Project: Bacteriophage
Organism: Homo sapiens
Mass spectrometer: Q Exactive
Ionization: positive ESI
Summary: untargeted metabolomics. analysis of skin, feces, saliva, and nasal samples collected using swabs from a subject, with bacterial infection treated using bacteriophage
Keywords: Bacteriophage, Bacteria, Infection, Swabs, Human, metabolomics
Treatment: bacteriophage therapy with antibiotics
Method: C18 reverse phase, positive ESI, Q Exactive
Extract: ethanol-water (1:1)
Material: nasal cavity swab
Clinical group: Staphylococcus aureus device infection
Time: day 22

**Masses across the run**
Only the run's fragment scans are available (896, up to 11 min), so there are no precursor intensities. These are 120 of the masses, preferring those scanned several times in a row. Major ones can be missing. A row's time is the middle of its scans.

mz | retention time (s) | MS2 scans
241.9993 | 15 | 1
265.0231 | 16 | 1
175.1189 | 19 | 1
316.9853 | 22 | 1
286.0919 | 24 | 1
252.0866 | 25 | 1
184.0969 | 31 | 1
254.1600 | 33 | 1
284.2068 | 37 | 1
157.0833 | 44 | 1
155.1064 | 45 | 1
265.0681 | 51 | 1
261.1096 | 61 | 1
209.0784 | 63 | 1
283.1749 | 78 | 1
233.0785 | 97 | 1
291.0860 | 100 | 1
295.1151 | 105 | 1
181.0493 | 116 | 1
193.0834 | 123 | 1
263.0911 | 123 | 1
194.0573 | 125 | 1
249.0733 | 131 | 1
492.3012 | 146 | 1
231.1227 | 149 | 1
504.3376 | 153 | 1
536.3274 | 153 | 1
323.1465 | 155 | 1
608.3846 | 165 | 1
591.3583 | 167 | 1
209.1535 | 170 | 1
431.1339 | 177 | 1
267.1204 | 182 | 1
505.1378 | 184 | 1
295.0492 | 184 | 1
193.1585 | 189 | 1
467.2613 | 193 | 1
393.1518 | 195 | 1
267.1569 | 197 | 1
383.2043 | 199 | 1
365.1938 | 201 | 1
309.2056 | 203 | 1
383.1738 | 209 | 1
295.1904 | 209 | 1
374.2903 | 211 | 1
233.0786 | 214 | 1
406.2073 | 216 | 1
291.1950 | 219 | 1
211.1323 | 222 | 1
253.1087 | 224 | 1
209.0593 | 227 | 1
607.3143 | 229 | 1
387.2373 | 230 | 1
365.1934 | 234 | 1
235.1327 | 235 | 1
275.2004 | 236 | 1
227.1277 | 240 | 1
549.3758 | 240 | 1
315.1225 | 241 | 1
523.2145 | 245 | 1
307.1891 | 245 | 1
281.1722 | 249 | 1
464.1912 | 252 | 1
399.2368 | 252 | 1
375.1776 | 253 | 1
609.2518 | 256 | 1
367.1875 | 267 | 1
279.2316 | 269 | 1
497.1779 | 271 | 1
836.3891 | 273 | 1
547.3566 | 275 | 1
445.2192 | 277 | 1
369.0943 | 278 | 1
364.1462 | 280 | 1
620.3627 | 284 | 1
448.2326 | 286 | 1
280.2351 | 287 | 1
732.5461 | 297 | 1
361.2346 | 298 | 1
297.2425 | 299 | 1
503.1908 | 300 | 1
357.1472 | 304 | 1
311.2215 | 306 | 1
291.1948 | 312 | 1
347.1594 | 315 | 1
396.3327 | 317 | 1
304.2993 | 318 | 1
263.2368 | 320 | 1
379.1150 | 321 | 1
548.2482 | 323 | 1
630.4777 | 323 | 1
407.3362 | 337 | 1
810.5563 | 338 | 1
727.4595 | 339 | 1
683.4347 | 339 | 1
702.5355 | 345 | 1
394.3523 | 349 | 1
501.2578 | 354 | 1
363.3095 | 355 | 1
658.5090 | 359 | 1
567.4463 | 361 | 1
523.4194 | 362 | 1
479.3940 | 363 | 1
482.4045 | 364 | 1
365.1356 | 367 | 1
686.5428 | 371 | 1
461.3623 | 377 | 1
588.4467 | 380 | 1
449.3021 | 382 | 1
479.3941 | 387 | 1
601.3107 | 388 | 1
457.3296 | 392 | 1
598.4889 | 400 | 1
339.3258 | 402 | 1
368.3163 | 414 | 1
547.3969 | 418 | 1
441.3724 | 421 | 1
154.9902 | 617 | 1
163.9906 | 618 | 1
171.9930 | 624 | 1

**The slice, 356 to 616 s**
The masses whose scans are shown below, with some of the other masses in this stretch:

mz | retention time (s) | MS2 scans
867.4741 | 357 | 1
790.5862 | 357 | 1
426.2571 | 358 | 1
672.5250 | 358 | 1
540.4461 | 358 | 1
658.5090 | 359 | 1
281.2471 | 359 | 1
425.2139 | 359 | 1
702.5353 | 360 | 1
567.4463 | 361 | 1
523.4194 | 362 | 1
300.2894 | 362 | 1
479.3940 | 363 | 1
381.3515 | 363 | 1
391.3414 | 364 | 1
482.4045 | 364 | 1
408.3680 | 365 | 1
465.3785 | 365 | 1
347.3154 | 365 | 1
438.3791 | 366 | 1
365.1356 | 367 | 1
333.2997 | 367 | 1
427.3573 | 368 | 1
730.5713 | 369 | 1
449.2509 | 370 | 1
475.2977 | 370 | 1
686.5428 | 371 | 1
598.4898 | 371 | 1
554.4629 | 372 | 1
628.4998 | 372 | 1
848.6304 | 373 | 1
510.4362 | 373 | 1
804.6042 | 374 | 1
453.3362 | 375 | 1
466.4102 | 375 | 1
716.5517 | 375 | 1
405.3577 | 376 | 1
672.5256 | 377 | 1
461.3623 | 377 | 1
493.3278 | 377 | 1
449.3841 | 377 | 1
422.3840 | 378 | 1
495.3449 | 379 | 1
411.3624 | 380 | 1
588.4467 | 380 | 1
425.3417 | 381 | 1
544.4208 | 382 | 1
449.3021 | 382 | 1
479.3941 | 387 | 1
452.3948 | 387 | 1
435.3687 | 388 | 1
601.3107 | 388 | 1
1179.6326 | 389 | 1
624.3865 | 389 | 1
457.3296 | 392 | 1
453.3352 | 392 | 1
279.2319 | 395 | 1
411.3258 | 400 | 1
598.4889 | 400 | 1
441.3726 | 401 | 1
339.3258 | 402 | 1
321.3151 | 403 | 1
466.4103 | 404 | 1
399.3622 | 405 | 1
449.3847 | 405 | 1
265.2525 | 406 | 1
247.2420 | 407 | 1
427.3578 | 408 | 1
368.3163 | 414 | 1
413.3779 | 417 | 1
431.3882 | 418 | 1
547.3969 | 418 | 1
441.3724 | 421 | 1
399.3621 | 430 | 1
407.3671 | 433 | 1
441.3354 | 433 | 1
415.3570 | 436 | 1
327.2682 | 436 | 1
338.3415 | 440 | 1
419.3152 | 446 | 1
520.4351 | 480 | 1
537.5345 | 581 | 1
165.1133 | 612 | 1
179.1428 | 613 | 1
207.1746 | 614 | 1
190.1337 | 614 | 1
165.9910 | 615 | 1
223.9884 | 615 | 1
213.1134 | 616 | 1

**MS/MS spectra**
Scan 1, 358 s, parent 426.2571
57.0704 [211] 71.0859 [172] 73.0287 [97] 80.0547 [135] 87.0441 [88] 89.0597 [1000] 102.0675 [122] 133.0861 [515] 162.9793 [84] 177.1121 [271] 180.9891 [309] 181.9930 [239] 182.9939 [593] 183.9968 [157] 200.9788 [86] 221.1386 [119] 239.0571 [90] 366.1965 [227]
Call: Small ions: 133.0861 C6H13O3+, 89.0597 C4H9O2+, 87.0441 C4H7O2+, 73.0287 C3H5O2+, 71.0859 C5H11+, 57.0704 C4H9+. Possible markers: 133.0861 (polyethylene glycol unit), 89.0597 (polyethylene glycol unit).

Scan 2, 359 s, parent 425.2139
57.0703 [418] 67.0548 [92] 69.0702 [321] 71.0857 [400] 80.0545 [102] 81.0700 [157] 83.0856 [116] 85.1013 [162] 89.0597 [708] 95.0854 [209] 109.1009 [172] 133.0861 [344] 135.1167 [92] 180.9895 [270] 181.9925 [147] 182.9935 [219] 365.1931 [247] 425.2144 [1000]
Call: Tentative composition C20H34NaO8+.
Fragment ions:
  57.0703 C4H9+
  67.0548 C5H7+
  69.0702 C5H9+
  71.0857 C5H11+
  81.0700 C6H9+
  83.0856 C6H11+
  85.1013 C6H13+
  89.0597 C4H9O2+
  95.0854 C7H11+
  109.1009 C8H13+
  133.0861 C6H13O3+
  135.1167 C10H15+
  365.1931 C18H30NaO6+ (C2H4O2 lost)
  425.2144 C20H34NaO8+ precursor

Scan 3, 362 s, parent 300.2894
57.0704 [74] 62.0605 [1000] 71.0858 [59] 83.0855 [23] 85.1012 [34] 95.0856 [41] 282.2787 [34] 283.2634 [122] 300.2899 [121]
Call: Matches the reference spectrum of Palmitoylethanolamide. Formula C18H37NO2, ion [M+H]+, structure C(CCCCCCCCCCC)CCCC(=O)NCCO. Branching and double-bond position are not determined by this spectrum.
Fragment ions:
  57.0704 C4H9+
  62.0605 C2H8NO+
  71.0858 C5H11+
  83.0855 C6H11+
  85.1012 C6H13+
  95.0856 C7H11+
  282.2787 C18H36NO+ (H2O lost)
  283.2634 C18H35O2+ (NH3 lost)
  300.2899 C18H38NO2+ precursor

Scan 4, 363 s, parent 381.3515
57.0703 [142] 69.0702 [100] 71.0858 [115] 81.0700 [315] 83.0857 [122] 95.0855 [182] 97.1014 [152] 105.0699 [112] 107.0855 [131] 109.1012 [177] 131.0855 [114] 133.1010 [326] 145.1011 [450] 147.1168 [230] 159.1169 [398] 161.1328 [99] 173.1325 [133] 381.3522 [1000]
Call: Composition C28H45+; not identified further. Likely class: Steroids and steroid derivatives.
Fragment ions:
  57.0703 C4H9+
  69.0702 C5H9+
  71.0858 C5H11+
  81.0700 C6H9+
  83.0857 C6H11+
  95.0855 C7H11+
  97.1014 C7H13+
  105.0699 C8H9+
  107.0855 C8H11+
  109.1012 C8H13+
  131.0855 C10H11+
  133.1010 C10H13+
  145.1011 C11H13+
  147.1168 C11H15+
  159.1169 C12H15+
  161.1328 C12H17+
  173.1325 C13H17+
  381.3522 C28H45+ precursor

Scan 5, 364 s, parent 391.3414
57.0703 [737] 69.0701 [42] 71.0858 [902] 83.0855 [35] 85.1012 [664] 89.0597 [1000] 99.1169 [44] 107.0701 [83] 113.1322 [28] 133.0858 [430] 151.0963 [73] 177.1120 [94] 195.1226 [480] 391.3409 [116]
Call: Composition C22H47O5+; not identified further.
Fragment ions:
  57.0703 C4H9+
  69.0701 C5H9+
  71.0858 C5H11+
  85.1012 C6H13+
  99.1169 C7H15+
  107.0701 C4H11O3+
  151.0963 C6H15O4+
  195.1226 C8H19O5+
  391.3409 C22H47O5+ precursor

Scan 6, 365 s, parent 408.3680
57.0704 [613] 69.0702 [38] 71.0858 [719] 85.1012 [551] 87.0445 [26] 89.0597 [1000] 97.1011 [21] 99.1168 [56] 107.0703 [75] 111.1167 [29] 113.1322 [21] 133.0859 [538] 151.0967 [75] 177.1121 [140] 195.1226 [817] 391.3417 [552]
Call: [M+NH4]+ of C22H46O5; a weak lead is 2-[2-[2-(2-tetradecoxyethoxy)ethoxy]ethoxy]ethanol, CCCCCCCCCCCCCCOCCOCCOCCOCCO or something close to it. Likely class: Organooxygen compounds.
Fragment ions:
  57.0704 C4H9+
  71.0858 C5H11+
  85.1012 C6H13+
  99.1168 C7H15+
  107.0703 C4H11O3+
  151.0967 C6H15O4+
  195.1226 C8H19O5+
  391.3417 C22H47O5+ (NH3 lost)

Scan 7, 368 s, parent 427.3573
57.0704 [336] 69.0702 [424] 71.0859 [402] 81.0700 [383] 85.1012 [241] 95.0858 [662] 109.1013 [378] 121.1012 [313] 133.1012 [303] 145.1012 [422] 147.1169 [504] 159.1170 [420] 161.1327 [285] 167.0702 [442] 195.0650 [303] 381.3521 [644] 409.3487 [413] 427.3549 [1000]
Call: Composition C29H47O2+; not identified further.
Fragment ions:
  57.0704 C4H9+
  69.0702 C5H9+
  71.0859 C5H11+
  81.0700 C6H9+
  85.1012 C6H13+
  95.0858 C7H11+
  109.1013 C8H13+
  121.1012 C9H13+
  133.1012 C10H13+
  145.1012 C11H13+
  147.1169 C11H15+
  159.1170 C12H15+
  161.1327 C12H17+
  381.3521 C28H45+ (CH2O2 lost)
  427.3549 C29H47O2+ precursor

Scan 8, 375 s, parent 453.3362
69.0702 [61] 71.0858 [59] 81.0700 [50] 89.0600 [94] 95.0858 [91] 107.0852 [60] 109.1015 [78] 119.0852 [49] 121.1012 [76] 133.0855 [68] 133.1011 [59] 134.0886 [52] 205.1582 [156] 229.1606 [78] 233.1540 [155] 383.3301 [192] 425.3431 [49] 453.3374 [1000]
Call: Composition C30H45O3+; not identified further.
Fragment ions:
  69.0702 C5H9+
  71.0858 C5H11+
  81.0700 C6H9+
  95.0858 C7H11+
  107.0852 C8H11+
  109.1015 C8H13+
  119.0852 C9H11+
  121.1012 C9H13+
  133.1011 C10H13+
  205.1582 C14H21O+
  233.1540 C15H21O2+
  383.3301 C27H43O+ (C3H2O2 lost)
  453.3374 C30H45O3+ precursor
Candidates for C30H44O3 [M+H]+, with the chance of each:
  CC(C)C1=C2C3CCC4C5(C)CCC(=O)C(C)(C)C5CCC4(C)C3(C)CCC2(C=O)CC1=O, p=19%
  CC1(C)CCC2(C=O)CCC3(C)C(C(=O)C=C4C5(C)CCC(=O)C(C)(C)C5CCC43C)C2C1, p=14%
  CC1CCC23CCC4(C)C5(C)CCC6C(C)(C)C(=O)CCC6(C)C5C=CC4(OC2=O)C3C1C, p=6%
  other, p=61%

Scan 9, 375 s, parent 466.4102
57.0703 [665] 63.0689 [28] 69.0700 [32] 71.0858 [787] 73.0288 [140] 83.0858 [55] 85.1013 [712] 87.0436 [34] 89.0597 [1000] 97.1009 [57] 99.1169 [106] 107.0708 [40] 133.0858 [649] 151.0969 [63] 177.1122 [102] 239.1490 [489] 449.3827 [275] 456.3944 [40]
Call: C25H56NO6+; most likely C25H52O6 as [M+NH4]+. No structure assigned. Likely class: Organooxygen compounds.
Fragment ions:
  57.0703 C4H9+
  71.0858 C5H11+
  73.0288 C3H5O2+
  83.0858 C6H11+
  85.1013 C6H13+
  97.1009 C7H13+
  99.1169 C7H15+
  107.0708 C4H11O3+
  151.0969 C6H15O4+
  239.1490 C10H23O6+
  449.3827 C25H53O6+ (NH3 lost)

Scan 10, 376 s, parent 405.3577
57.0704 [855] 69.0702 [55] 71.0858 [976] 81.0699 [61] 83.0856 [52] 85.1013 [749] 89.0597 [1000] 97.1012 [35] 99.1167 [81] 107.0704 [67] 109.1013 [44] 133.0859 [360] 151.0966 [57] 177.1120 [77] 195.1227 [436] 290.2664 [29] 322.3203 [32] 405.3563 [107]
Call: C23H49O5+; most likely C23H48O5 as [M+H]+. No structure assigned. Likely class: Organooxygen compounds.
Fragment ions:
  57.0704 C4H9+
  69.0702 C5H9+
  71.0858 C5H11+
  81.0699 C6H9+
  83.0856 C6H11+
  85.1013 C6H13+
  99.1167 C7H15+
  107.0704 C4H11O3+
  109.1013 C8H13+
  151.0966 C6H15O4+
  195.1227 C8H19O5+
  405.3563 C23H49O5+ precursor

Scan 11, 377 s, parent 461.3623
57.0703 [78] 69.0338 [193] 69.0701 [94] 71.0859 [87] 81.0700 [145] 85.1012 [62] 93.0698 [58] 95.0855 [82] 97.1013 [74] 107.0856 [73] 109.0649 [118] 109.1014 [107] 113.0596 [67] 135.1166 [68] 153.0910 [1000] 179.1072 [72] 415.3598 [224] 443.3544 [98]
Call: Composition C29H49O4+; not identified further.
Fragment ions:
  57.0703 C4H9+
  69.0338 C4H5O+
  69.0701 C5H9+
  71.0859 C5H11+
  81.0700 C6H9+
  85.1012 C6H13+
  93.0698 C7H9+
  95.0855 C7H11+
  97.1013 C7H13+
  107.0856 C8H11+
  109.0649 C7H9O+
  109.1014 C8H13+
  113.0596 C6H9O2+
  135.1166 C10H15+
  153.0910 C9H13O2+
  179.1072 C11H15O2+

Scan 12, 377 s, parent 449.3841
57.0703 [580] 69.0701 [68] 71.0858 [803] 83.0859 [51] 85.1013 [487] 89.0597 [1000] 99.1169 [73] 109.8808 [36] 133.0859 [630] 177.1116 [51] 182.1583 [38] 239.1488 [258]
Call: Comes out with scan 9, and the two masses fit one molecule, C25H52O6, as [M+NH4]+ there and [M+H]+ here. [M+H]+ of C25H52O6; a weak lead is CCCCCCCCCCCCCCCOCCOCCOCCOCCOCCO or something close to it. Likely class: Organooxygen compounds.
Fragment ions:
  57.0703 C4H9+
  69.0701 C5H9+
  71.0858 C5H11+
  83.0859 C6H11+
  85.1013 C6H13+
  99.1169 C7H15+
  239.1488 C10H23O6+

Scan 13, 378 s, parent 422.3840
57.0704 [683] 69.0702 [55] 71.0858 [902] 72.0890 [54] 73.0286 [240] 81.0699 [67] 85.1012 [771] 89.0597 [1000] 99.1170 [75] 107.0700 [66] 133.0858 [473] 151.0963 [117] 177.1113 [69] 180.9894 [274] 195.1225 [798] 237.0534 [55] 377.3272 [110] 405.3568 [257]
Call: Comes out with scan 10, and the two masses fit one molecule, C23H48O5, as [M+H]+ there and [M+NH4]+ here. [M+NH4]+ of C23H48O5; a weak lead is 2-[2-[2-(2-pentadecoxyethoxy)ethoxy]ethoxy]ethanol, CCCCCCCCCCCCCCCOCCOCCOCCOCCO or something close to it.
Fragment ions:
  57.0704 C4H9+
  69.0702 C5H9+
  71.0858 C5H11+
  73.0286 C3H5O2+
  81.0699 C6H9+
  85.1012 C6H13+
  99.1170 C7H15+
  107.0700 C4H11O3+
  151.0963 C6H15O4+
  195.1225 C8H19O5+
  377.3272 C21H45O5+ (C2H7N lost)
  405.3568 C23H49O5+ (NH3 lost)

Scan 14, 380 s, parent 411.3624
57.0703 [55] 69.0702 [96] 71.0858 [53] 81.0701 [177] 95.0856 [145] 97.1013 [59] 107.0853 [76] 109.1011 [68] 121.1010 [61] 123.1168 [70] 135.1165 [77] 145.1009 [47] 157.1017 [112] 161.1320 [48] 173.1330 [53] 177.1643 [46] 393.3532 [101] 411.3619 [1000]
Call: Composition C29H47O+; not identified further. Likely class: Steroids and steroid derivatives.
Fragment ions:
  57.0703 C4H9+
  69.0702 C5H9+
  71.0858 C5H11+
  81.0701 C6H9+
  95.0856 C7H11+
  97.1013 C7H13+
  107.0853 C8H11+
  109.1011 C8H13+
  121.1010 C9H13+
  123.1168 C9H15+
  135.1165 C10H15+
  145.1009 C11H13+
  157.1017 C12H13+
  161.1320 C12H17+
  173.1330 C13H17+
  177.1643 C13H21+
  411.3619 C29H47O+ precursor

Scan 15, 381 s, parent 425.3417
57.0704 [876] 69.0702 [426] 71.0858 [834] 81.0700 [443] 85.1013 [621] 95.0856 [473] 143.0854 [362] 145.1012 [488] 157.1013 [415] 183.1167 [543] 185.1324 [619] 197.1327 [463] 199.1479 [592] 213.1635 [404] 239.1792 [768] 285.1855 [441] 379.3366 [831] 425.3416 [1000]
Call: Composition C29H45O2+; not identified further.
Fragment ions:
  57.0704 C4H9+
  69.0702 C5H9+
  71.0858 C5H11+
  81.0700 C6H9+
  85.1013 C6H13+
  95.0856 C7H11+
  143.0854 C11H11+
  145.1012 C11H13+
  157.1013 C12H13+
  183.1167 C14H15+
  185.1324 C14H17+
  197.1327 C15H17+
  199.1479 C15H19+
  213.1635 C16H21+
  239.1792 C18H23+
  285.1855 C19H25O2+
  379.3366 C28H43+ (CH2O2 lost)
  425.3416 C29H45O2+ precursor

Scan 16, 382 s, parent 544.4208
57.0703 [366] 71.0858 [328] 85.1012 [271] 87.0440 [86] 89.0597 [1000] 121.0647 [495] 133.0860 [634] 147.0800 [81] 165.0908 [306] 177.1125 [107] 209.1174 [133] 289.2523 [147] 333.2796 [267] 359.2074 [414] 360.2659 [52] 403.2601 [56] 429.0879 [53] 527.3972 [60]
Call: C30H58NO7+; most likely C30H54O7 as [M+NH4]+. No structure assigned. Likely class: Benzene and substituted derivatives.
Fragment ions:
  57.0703 C4H9+
  71.0858 C5H11+
  85.1012 C6H13+
  87.0440 C4H7O2+
  121.0647 C8H9O+
  147.0800 C10H11O+
  165.0908 C10H13O2+
  209.1174 C12H17O3+
  289.2523 C20H33O+
  359.2074 C18H31O7+

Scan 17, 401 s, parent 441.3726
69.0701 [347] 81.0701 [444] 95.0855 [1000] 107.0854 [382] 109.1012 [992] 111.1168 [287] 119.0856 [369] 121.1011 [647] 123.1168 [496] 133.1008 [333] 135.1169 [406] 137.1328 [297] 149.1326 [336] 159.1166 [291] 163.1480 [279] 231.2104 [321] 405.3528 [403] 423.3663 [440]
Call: C30H48O2, [M+H]+: 22-Hydoxy-2-hopen-1-one or an isomer (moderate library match). CC(C)(O)C1CCC2(C)C1CCC1(C)C2CCC2C3(C)C(=O)C=CC(C)(C)C3CCC21C.
Fragment ions:
  69.0701 C5H9+
  81.0701 C6H9+
  95.0855 C7H11+
  107.0854 C8H11+
  109.1012 C8H13+
  119.0856 C9H11+
  121.1011 C9H13+
  123.1168 C9H15+
  133.1008 C10H13+
  135.1169 C10H15+
  137.1328 C10H17+
  149.1326 C11H17+
  159.1166 C12H15+
  163.1480 C12H19+
  231.2104 C17H27+
  405.3528 C30H45+ (2 H2O lost)

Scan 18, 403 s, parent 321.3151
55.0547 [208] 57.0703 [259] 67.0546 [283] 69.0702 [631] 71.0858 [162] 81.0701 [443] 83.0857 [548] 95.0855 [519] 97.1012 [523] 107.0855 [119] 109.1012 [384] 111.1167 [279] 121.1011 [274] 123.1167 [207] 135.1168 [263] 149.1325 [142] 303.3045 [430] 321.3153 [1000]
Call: Composition C22H41O+; not identified further. Likely class: Fatty Acyls.
Fragment ions:
  55.0547 C4H7+
  57.0703 C4H9+
  67.0546 C5H7+
  69.0702 C5H9+
  71.0858 C5H11+
  81.0701 C6H9+
  83.0857 C6H11+
  95.0855 C7H11+
  97.1012 C7H13+
  107.0855 C8H11+
  109.1012 C8H13+
  111.1167 C8H15+
  121.1011 C9H13+
  123.1167 C9H15+
  135.1168 C10H15+
  149.1325 C11H17+
  303.3045 C22H39+ (H2O lost)
  321.3153 C22H41O+ precursor

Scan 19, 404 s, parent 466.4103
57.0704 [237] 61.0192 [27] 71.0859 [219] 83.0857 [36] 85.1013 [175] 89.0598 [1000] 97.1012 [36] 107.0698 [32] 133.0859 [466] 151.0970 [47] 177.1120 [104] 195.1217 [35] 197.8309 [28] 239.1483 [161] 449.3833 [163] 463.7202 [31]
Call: C25H56NO6+; most likely C25H52O6 as [M+NH4]+. No structure assigned. Likely class: Organooxygen compounds.
Fragment ions:
  57.0704 C4H9+
  71.0859 C5H11+
  85.1013 C6H13+
  151.0970 C6H15O4+
  239.1483 C10H23O6+
  449.3833 C25H53O6+ (NH3 lost)

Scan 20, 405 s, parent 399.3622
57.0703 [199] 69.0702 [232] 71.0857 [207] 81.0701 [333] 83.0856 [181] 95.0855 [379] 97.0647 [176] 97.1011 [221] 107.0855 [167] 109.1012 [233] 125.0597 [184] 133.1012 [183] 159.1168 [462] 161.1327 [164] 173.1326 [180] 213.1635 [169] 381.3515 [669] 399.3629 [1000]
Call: Level 3: related to the [M+H-H2O]+ ion of 7alpha-Hydroxycholesterol, CC(C)CCCC(C)C1CCC2C3C(O)C=C4CC(O)CCC4(C)C3CCC12C, with +CH2 (+14.0157 Da). (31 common, 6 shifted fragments) That gives C28H47O+. Most simply one more CH2 (methylated form or homolog), position undetermined. The scaffold is a hypothesis.
Fragment ions:
  57.0703 C4H9+
  69.0702 C5H9+
  71.0857 C5H11+
  81.0701 C6H9+
  83.0856 C6H11+
  95.0855 C7H11+
  97.1011 C7H13+
  107.0855 C8H11+
  109.1012 C8H13+
  133.1012 C10H13+
  159.1168 C12H15+
  161.1327 C12H17+
  173.1326 C13H17+
  213.1635 C16H21+
  381.3515 C28H45+ (H2O lost)
  399.3629 C28H47O+ precursor

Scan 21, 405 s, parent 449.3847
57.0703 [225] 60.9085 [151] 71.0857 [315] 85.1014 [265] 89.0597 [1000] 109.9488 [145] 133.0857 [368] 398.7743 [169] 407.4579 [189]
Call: Elutes with scan 19, and the two masses fit one molecule, C25H52O6, as [M+NH4]+ there and [M+H]+ here. [M+H]+ of C25H52O6; a weak lead is CCCCCCCCCCCCCCCOCCOCCOCCOCCOCCO or something close to it.
Fragment ions:
  57.0703 C4H9+
  71.0857 C5H11+
  85.1014 C6H13+

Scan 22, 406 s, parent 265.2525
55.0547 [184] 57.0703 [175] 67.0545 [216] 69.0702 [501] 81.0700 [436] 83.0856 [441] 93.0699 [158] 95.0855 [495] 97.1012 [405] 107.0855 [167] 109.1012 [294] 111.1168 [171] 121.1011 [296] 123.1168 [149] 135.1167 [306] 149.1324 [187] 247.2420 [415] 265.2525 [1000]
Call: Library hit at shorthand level: FA 18:1 | C18H34O2 | [M+H-H2O]+. (fatty acid).
Fragment ions:
  55.0547 C4H7+
  57.0703 C4H9+
  67.0545 C5H7+
  69.0702 C5H9+
  81.0700 C6H9+
  83.0856 C6H11+
  93.0699 C7H9+
  95.0855 C7H11+
  97.1012 C7H13+
  107.0855 C8H11+
  109.1012 C8H13+
  111.1168 C8H15+
  121.1011 C9H13+
  123.1168 C9H15+
  135.1167 C10H15+
  149.1324 C11H17+
  247.2420 C18H31+ (H2O lost)
  265.2525 C18H33O+ precursor

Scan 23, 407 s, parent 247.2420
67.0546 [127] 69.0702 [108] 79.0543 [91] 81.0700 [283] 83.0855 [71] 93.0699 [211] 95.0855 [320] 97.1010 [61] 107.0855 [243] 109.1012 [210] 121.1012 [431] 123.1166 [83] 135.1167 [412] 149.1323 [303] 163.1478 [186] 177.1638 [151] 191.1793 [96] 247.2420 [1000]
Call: Elutes with scan 22, and together they fit one molecule, C18H34O2, as [M+H-H2O]+ there and [M+H-2H2O]+ here. That would make the ion C18H31+.
Fragment ions:
  67.0546 C5H7+
  69.0702 C5H9+
  79.0543 C6H7+
  81.0700 C6H9+
  83.0855 C6H11+
  93.0699 C7H9+
  95.0855 C7H11+
  97.1010 C7H13+
  107.0855 C8H11+
  109.1012 C8H13+
  121.1012 C9H13+
  123.1166 C9H15+
  135.1167 C10H15+
  149.1323 C11H17+ (C7H14 lost)
  163.1478 C12H19+ (C6H12 lost)
  177.1638 C13H21+ (C5H10 lost)
  191.1793 C14H23+ (C4H8 lost)
  247.2420 C18H31+ precursor

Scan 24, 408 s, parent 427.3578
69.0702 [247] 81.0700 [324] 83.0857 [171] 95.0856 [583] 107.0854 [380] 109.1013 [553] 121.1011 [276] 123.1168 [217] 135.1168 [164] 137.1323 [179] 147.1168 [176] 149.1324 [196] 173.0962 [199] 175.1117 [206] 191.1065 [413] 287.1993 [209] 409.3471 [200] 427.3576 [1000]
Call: Composition C29H47O2+; not identified further. Likely class: Steroids and steroid derivatives.
Fragment ions:
  69.0702 C5H9+
  81.0700 C6H9+
  83.0857 C6H11+
  95.0856 C7H11+
  107.0854 C8H11+
  109.1013 C8H13+
  121.1011 C9H13+
  123.1168 C9H15+
  135.1168 C10H15+
  137.1323 C10H17+
  147.1168 C11H15+
  149.1324 C11H17+
  173.0962 C12H13O+
  175.1117 C12H15O+
  191.1065 C12H15O2+
  409.3471 C29H45O+ (H2O lost)
  427.3576 C29H47O2+ precursor

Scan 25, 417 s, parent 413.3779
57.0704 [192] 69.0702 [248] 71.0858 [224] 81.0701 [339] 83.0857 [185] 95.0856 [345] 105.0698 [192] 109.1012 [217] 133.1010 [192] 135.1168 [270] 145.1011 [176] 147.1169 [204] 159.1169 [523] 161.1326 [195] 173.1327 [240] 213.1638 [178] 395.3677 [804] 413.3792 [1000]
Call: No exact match. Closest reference: 7alpha-Hydroxycholesterol, CC(C)CCCC(C)C1CCC2C3C(O)C=C4CC(O)CCC4(C)C3CCC12C ([M+H-H2O]+ 385.3465), shifted by +28.0313 (+C2H4). (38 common, 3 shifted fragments) Ion formula C29H49O+.
Fragment ions:
  57.0704 C4H9+
  69.0702 C5H9+
  71.0858 C5H11+
  81.0701 C6H9+
  83.0857 C6H11+
  95.0856 C7H11+
  105.0698 C8H9+
  109.1012 C8H13+
  133.1010 C10H13+
  135.1168 C10H15+
  145.1011 C11H13+
  147.1169 C11H15+
  159.1169 C12H15+
  161.1326 C12H17+
  173.1327 C13H17+
  213.1638 C16H21+
  395.3677 C29H47+ (H2O lost)
  413.3792 C29H49O+ precursor

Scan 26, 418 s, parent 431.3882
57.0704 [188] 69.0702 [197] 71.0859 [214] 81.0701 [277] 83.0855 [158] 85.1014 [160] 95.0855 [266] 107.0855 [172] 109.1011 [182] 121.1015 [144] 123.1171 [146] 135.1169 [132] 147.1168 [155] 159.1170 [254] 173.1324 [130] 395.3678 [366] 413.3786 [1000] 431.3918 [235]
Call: C29H51O2+; most likely C29H50O2 as [M+H]+. No structure assigned. Likely class: Steroids and steroid derivatives.
Fragment ions:
  57.0704 C4H9+
  69.0702 C5H9+
  71.0859 C5H11+
  81.0701 C6H9+
  83.0855 C6H11+
  85.1014 C6H13+
  95.0855 C7H11+
  107.0855 C8H11+
  109.1011 C8H13+
  121.1015 C9H13+
  123.1171 C9H15+
  135.1169 C10H15+
  147.1168 C11H15+
  159.1170 C12H15+
  173.1324 C13H17+
  395.3678 C29H47+ (2 H2O lost)
  413.3786 C29H49O+ (H2O lost)
  431.3918 C29H51O2+ precursor
Candidates for C29H50O2 [M+H]+, with the chance of each:
  Stigmast-4-ene-3,6-diol, CCC(CCC(C)C1CCC2C3CC(O)C4=CC(O)CCC4(C)C3CCC12C)C(C)C, p=19%
  CCC(CCC(C)C1CCC2C3CC4OC45CC(O)CCC5(C)C3CCC12C)C(C)C, p=4%
  24-Ethylcholest-14-ene-3,16-diol, CCC(CCC(C)C1C(O)C=C2C3CCC4CC(O)CCC4(C)C3CCC21C)C(C)C, p=4%
  other, p=73%

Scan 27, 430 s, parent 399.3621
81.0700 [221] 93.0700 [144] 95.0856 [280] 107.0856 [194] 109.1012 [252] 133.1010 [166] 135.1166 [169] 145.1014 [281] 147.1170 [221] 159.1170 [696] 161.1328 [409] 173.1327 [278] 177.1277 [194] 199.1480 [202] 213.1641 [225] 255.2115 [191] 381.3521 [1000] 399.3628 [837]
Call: Composition C28H47O+; not identified further.
Fragment ions:
  81.0700 C6H9+
  93.0700 C7H9+
  95.0856 C7H11+
  107.0856 C8H11+
  109.1012 C8H13+
  133.1010 C10H13+
  135.1166 C10H15+
  145.1014 C11H13+
  147.1170 C11H15+
  159.1170 C12H15+
  161.1328 C12H17+
  173.1327 C13H17+
  177.1277 C12H17O+
  199.1480 C15H19+
  213.1641 C16H21+
  255.2115 C19H27+
  381.3521 C28H45+ (H2O lost)
  399.3628 C28H47O+ precursor
Candidates, with the chance of each:
  ergosta-5,7-dien-3betabeta-ol, CC(C)C(C)CCC(C)C1CCC2C3=CC=C4CC(O)CCC4(C)C3CCC21C as [M+H]+, p=9%
  CC(C)C(C)CCC(C)C1CCC2C3C(O)C(O)C4CC(O)CCC4(C)C3CCC12C as [M+H-2H2O]+ (in silico), p=3%
  other, p=88%

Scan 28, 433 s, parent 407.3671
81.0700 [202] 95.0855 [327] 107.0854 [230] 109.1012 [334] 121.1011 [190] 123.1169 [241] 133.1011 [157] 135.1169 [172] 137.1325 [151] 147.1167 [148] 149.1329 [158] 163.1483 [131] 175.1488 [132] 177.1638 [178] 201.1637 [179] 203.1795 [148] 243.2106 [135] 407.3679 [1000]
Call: Composition C30H47+; not identified further.
Fragment ions:
  81.0700 C6H9+
  95.0855 C7H11+
  107.0854 C8H11+
  109.1012 C8H13+
  121.1011 C9H13+
  123.1169 C9H15+
  133.1011 C10H13+
  135.1169 C10H15+
  137.1325 C10H17+
  147.1167 C11H15+
  149.1329 C11H17+
  163.1483 C12H19+
  175.1488 C13H19+
  177.1638 C13H21+
  201.1637 C15H21+
  203.1795 C15H23+
  243.2106 C18H27+
  407.3679 C30H47+ precursor

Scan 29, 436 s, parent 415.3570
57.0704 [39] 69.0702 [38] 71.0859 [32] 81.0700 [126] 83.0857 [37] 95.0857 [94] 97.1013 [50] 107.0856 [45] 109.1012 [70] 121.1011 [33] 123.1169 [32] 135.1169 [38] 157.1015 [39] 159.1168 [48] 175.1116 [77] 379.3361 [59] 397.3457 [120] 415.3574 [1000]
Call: Level 3: related to the [M+H-H2O]+ ion of cholestan-6-oxo-3,5-diol (LMST01010126), CC(C)CCCC(C)C1CCC2C3CC(=O)C4(O)CC(O)CCC4(C)C3CCC12C, with +CH2 (+14.0157 Da). (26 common, 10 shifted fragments) That gives C28H47O2+. Likely change: one more CH2 (methylated form or homolog). The scaffold is a hypothesis.
Fragment ions:
  57.0704 C4H9+
  69.0702 C5H9+
  71.0859 C5H11+
  81.0700 C6H9+
  83.0857 C6H11+
  95.0857 C7H11+
  97.1013 C7H13+
  107.0856 C8H11+
  109.1012 C8H13+
  121.1011 C9H13+
  123.1169 C9H15+
  135.1169 C10H15+
  157.1015 C12H13+
  159.1168 C12H15+
  175.1116 C12H15O+
  379.3361 C28H43+ (2 H2O lost)
  397.3457 C28H45O+ (H2O lost)
  415.3574 C28H47O2+ precursor

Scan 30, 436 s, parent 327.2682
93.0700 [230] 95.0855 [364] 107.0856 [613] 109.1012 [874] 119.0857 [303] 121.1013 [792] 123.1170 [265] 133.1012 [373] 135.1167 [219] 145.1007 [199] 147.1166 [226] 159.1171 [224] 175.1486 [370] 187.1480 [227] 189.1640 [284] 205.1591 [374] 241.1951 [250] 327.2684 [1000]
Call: Composition C23H35O+; not identified further.
Fragment ions:
  93.0700 C7H9+
  95.0855 C7H11+
  107.0856 C8H11+
  109.1012 C8H13+
  119.0857 C9H11+
  121.1013 C9H13+
  123.1170 C9H15+
  133.1012 C10H13+
  135.1167 C10H15+
  145.1007 C11H13+
  147.1166 C11H15+
  159.1171 C12H15+
  175.1486 C13H19+
  187.1480 C14H19+
  189.1640 C14H21+
  205.1591 C14H21O+
  241.1951 C18H25+ (C5H10O lost)
  327.2684 C23H35O+ precursor
Candidates for C23H34O [M+H]+, with the chance of each:
  CC(=O)C1=C(C)CC2C3CC=C4CC(C)CCC4(C)C3CCC12C, p=5%
  CC(C=CC1C(C)=CCCC1(C)C)=CC=CC(C)=CC=C(C)CO, p=4%
  CC(C=CC=C(C)C1=CC2=C(CCCC1)CCCC2(C)C)=CCO, p=3%
  other, p=88%

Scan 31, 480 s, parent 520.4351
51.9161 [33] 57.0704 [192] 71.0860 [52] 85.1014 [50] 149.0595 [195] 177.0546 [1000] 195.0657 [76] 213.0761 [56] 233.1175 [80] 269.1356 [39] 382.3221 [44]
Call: C32H58NO4+; most likely C32H54O4 as [M+NH4]+. No structure assigned.
Fragment ions:
  57.0704 C4H9+
  71.0860 C5H11+
  85.1014 C6H13+
  149.0595 C9H9O2+
  177.0546 C10H9O3+
  195.0657 C10H11O4+
  233.1175 C14H17O3+

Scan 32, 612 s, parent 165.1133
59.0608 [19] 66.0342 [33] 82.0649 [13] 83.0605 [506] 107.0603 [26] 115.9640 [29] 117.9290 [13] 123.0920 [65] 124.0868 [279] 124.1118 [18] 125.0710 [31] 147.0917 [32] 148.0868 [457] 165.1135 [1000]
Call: Composition C8H13N4+; not identified further.
Fragment ions:
  66.0342 C4H4N+ (C4H9N3 lost)
  83.0605 C4H7N2+ (C4H6N2 lost)
  107.0603 C6H7N2+ (C2H6N2 lost)
  123.0920 C7H11N2+ (CH2N2 lost)
  124.0868 C6H10N3+ (C2H3N lost)
  148.0868 C8H10N3+ (NH3 lost)
  165.1135 C8H13N4+ precursor

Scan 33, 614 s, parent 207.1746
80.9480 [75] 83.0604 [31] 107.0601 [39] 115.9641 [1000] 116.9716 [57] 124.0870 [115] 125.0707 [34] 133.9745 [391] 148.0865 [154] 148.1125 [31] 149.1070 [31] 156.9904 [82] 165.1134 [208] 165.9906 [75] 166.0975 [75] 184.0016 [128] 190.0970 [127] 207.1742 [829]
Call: Tentative composition C14H23O+. The call may need more than this one scan. Much of the strong signal is not assigned to this ion.

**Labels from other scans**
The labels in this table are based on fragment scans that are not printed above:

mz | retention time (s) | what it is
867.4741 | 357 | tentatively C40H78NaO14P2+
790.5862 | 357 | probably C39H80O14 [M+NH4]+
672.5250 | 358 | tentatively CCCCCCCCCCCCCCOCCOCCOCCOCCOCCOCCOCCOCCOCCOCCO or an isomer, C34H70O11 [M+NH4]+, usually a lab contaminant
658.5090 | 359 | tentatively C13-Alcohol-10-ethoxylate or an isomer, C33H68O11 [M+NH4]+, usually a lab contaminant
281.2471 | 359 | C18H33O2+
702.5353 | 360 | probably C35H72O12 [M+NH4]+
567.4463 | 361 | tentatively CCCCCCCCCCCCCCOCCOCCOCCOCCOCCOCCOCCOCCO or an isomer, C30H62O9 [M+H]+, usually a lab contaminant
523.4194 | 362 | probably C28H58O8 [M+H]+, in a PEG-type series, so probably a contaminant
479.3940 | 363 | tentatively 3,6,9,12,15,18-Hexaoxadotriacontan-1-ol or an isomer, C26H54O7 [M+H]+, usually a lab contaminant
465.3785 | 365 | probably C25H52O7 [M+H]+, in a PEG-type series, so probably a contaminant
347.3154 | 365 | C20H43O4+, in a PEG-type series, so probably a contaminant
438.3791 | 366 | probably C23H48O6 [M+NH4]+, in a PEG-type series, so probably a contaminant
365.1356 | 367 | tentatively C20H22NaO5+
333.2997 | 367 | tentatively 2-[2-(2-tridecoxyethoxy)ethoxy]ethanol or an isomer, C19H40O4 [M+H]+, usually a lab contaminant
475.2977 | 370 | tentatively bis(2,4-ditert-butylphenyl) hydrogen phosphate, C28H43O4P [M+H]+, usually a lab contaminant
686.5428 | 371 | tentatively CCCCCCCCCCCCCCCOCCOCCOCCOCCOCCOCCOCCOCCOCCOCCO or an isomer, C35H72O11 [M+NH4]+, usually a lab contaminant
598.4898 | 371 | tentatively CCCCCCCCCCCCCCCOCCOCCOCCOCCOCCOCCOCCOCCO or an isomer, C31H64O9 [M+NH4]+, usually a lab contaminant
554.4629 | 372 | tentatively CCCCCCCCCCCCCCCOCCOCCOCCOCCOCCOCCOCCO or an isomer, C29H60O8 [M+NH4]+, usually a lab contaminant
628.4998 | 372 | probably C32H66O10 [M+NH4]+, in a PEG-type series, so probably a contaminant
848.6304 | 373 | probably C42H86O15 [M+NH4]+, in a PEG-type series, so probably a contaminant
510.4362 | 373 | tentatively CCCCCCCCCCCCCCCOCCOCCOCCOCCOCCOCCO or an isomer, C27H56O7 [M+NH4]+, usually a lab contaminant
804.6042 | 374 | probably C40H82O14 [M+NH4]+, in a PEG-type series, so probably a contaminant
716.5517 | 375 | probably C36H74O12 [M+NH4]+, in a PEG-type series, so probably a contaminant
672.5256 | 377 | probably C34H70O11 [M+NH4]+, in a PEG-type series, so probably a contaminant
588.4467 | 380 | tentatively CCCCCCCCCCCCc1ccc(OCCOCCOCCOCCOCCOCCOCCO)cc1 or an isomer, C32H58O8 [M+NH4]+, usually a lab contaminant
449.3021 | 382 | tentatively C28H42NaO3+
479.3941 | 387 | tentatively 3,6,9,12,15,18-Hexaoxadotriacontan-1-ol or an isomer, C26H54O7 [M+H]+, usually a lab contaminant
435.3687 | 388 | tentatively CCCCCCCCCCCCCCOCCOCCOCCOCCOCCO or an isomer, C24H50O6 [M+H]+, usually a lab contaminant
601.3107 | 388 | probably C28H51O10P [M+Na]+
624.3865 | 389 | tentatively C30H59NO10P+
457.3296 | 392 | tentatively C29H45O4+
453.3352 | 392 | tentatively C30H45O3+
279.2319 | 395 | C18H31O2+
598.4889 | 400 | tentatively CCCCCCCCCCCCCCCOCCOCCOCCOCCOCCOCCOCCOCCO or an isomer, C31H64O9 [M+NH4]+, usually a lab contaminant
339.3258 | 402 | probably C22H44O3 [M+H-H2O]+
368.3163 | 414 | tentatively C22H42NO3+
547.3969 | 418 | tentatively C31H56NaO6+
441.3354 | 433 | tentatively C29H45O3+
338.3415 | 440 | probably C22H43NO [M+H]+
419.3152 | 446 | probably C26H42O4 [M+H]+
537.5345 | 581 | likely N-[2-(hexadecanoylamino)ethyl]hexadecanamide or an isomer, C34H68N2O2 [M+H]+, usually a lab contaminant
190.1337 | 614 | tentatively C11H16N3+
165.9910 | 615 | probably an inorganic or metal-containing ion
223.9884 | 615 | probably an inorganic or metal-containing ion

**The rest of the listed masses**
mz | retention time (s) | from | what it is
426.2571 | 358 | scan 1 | unassigned
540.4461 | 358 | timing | probably [M+NH4]+ of the molecule that gives 523.4194 (C28H58O8), in a PEG-type series, so probably a contaminant
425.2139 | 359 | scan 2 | tentatively C20H34NaO8+
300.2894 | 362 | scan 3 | putatively Palmitoylethanolamide or an isomer, C18H37NO2 [M+H]+
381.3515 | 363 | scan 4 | C28H45+
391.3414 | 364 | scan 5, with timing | probably [M+H]+ of the molecule that gives 408.3680 (C22H46O5), usually a lab contaminant
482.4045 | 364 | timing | probably [M+NH4]+ of the molecule that gives 465.3785 (C25H52O7), in a PEG-type series, so probably a contaminant
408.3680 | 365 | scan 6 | tentatively 2-[2-[2-(2-tetradecoxyethoxy)ethoxy]ethoxy]ethanol or an isomer, C22H46O5 [M+NH4]+, usually a lab contaminant
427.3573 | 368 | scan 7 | C29H47O2+
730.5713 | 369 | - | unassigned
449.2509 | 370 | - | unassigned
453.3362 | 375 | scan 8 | C30H45O3+
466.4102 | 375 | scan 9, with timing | probably [M+NH4]+ of the molecule that gives 449.3841 (tentatively CCCCCCCCCCCCCCCOCCOCCOCCOCCOCCO or an isomer), usually a lab contaminant
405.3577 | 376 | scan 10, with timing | probably [M+H]+ of the molecule that gives 422.3840 (C23H48O5), usually a lab contaminant
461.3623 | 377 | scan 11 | C29H49O4+
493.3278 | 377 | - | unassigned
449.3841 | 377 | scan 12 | tentatively CCCCCCCCCCCCCCCOCCOCCOCCOCCOCCO or an isomer, C25H52O6 [M+H]+, usually a lab contaminant
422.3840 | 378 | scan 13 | tentatively 2-[2-[2-(2-pentadecoxyethoxy)ethoxy]ethoxy]ethanol or an isomer, C23H48O5 [M+NH4]+, usually a lab contaminant
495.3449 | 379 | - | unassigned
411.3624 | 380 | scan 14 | C29H47O+
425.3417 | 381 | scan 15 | C29H45O2+
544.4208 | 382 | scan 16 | probably C30H54O7 [M+NH4]+
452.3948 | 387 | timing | probably [M+NH4]+ of the molecule that gives 435.3687 (tentatively CCCCCCCCCCCCCCOCCOCCOCCOCCOCCO or an isomer), usually a lab contaminant
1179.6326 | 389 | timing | probably [2M+Na]+ of the molecule that gives 601.3107 (C28H51O10P)
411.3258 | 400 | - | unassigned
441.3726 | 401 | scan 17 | tentatively 22-Hydoxy-2-hopen-1-one or an isomer, C30H48O2 [M+H]+
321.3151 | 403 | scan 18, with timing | probably [M+H-2H2O]+ of the molecule that gives 339.3258 (C22H44O3)
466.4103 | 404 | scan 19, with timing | probably [M+NH4]+ of the molecule that gives 449.3847 (tentatively CCCCCCCCCCCCCCCOCCOCCOCCOCCOCCO or an isomer), usually a lab contaminant
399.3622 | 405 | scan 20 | C28H47O+
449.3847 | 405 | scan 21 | tentatively CCCCCCCCCCCCCCCOCCOCCOCCOCCOCCO or an isomer, C25H52O6 [M+H]+, usually a lab contaminant
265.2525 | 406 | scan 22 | putatively FA 18:1, C18H34O2 [M+H-H2O]+
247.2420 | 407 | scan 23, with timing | probably [M+H-2H2O]+ of the molecule that gives 265.2525 (putatively FA 18:1)
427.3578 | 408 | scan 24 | C29H47O2+
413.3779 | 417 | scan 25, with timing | probably [M+H-H2O]+ of the molecule that gives 431.3882 (C29H50O2)
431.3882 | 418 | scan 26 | probably C29H50O2 [M+H]+
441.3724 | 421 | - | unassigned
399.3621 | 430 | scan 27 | C28H47O+
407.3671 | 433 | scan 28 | C30H47+
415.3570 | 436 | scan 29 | C28H47O2+
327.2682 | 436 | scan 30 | C23H35O+
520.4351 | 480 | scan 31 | probably C32H54O4 [M+NH4]+
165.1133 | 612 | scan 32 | C8H13N4+
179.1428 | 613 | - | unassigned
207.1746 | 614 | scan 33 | tentatively C14H23O+ (the spectrum may be mixed)
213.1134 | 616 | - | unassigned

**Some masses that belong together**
- At 362 s, 2 masses probably come from one molecule, C28H58O8, in a PEG-type series, so probably a contaminant: 523.4194 [M+H]+ and 540.4461 [M+NH4]+.
- At 365 s, 2 masses probably come from one molecule, tentatively 2-[2-[2-(2-tetradecoxyethoxy)ethoxy]ethoxy]ethanol or an isomer (C22H46O5), usually a lab contaminant: 408.3680 [M+NH4]+ and 391.3414 [M+H]+.
- At 365 s, 2 masses probably come from one molecule, C25H52O7, in a PEG-type series, so probably a contaminant: 465.3785 [M+H]+ and 482.4045 [M+NH4]+.
- At 377 s, 2 masses probably come from one molecule, tentatively CCCCCCCCCCCCCCCOCCOCCOCCOCCOCCO or an isomer (C25H52O6), usually a lab contaminant: 449.3841 [M+H]+ and 466.4102 [M+NH4]+.
- At 378 s, 2 masses probably come from one molecule, tentatively 2-[2-[2-(2-pentadecoxyethoxy)ethoxy]ethoxy]ethanol or an isomer (C23H48O5), usually a lab contaminant: 422.3840 [M+NH4]+ and 405.3577 [M+H]+.
- At 388 s, 2 masses probably come from one molecule, tentatively CCCCCCCCCCCCCCOCCOCCOCCOCCOCCO or an isomer (C24H50O6), usually a lab contaminant: 435.3687 [M+H]+ and 452.3948 [M+NH4]+.
- At 388 s, 2 masses probably come from one molecule, C28H51O10P: 601.3107 [M+Na]+ and 1179.6326 [2M+Na]+.
- At 402 s, 2 masses probably come from one molecule, C22H44O3: 339.3258 [M+H-H2O]+ and 321.3151 [M+H-2H2O]+.
- At 405 s, 2 masses probably come from one molecule, tentatively CCCCCCCCCCCCCCCOCCOCCOCCOCCOCCO or an isomer (C25H52O6), usually a lab contaminant: 449.3847 [M+H]+ and 466.4103 [M+NH4]+.
- At 406 s, 2 masses probably come from one molecule, putatively FA 18:1 (C18H34O2): 265.2525 [M+H-H2O]+ and 247.2420 [M+H-2H2O]+.
- At 418 s, 2 masses probably come from one molecule, C29H50O2: 431.3882 [M+H]+ and 413.3779 [M+H-H2O]+.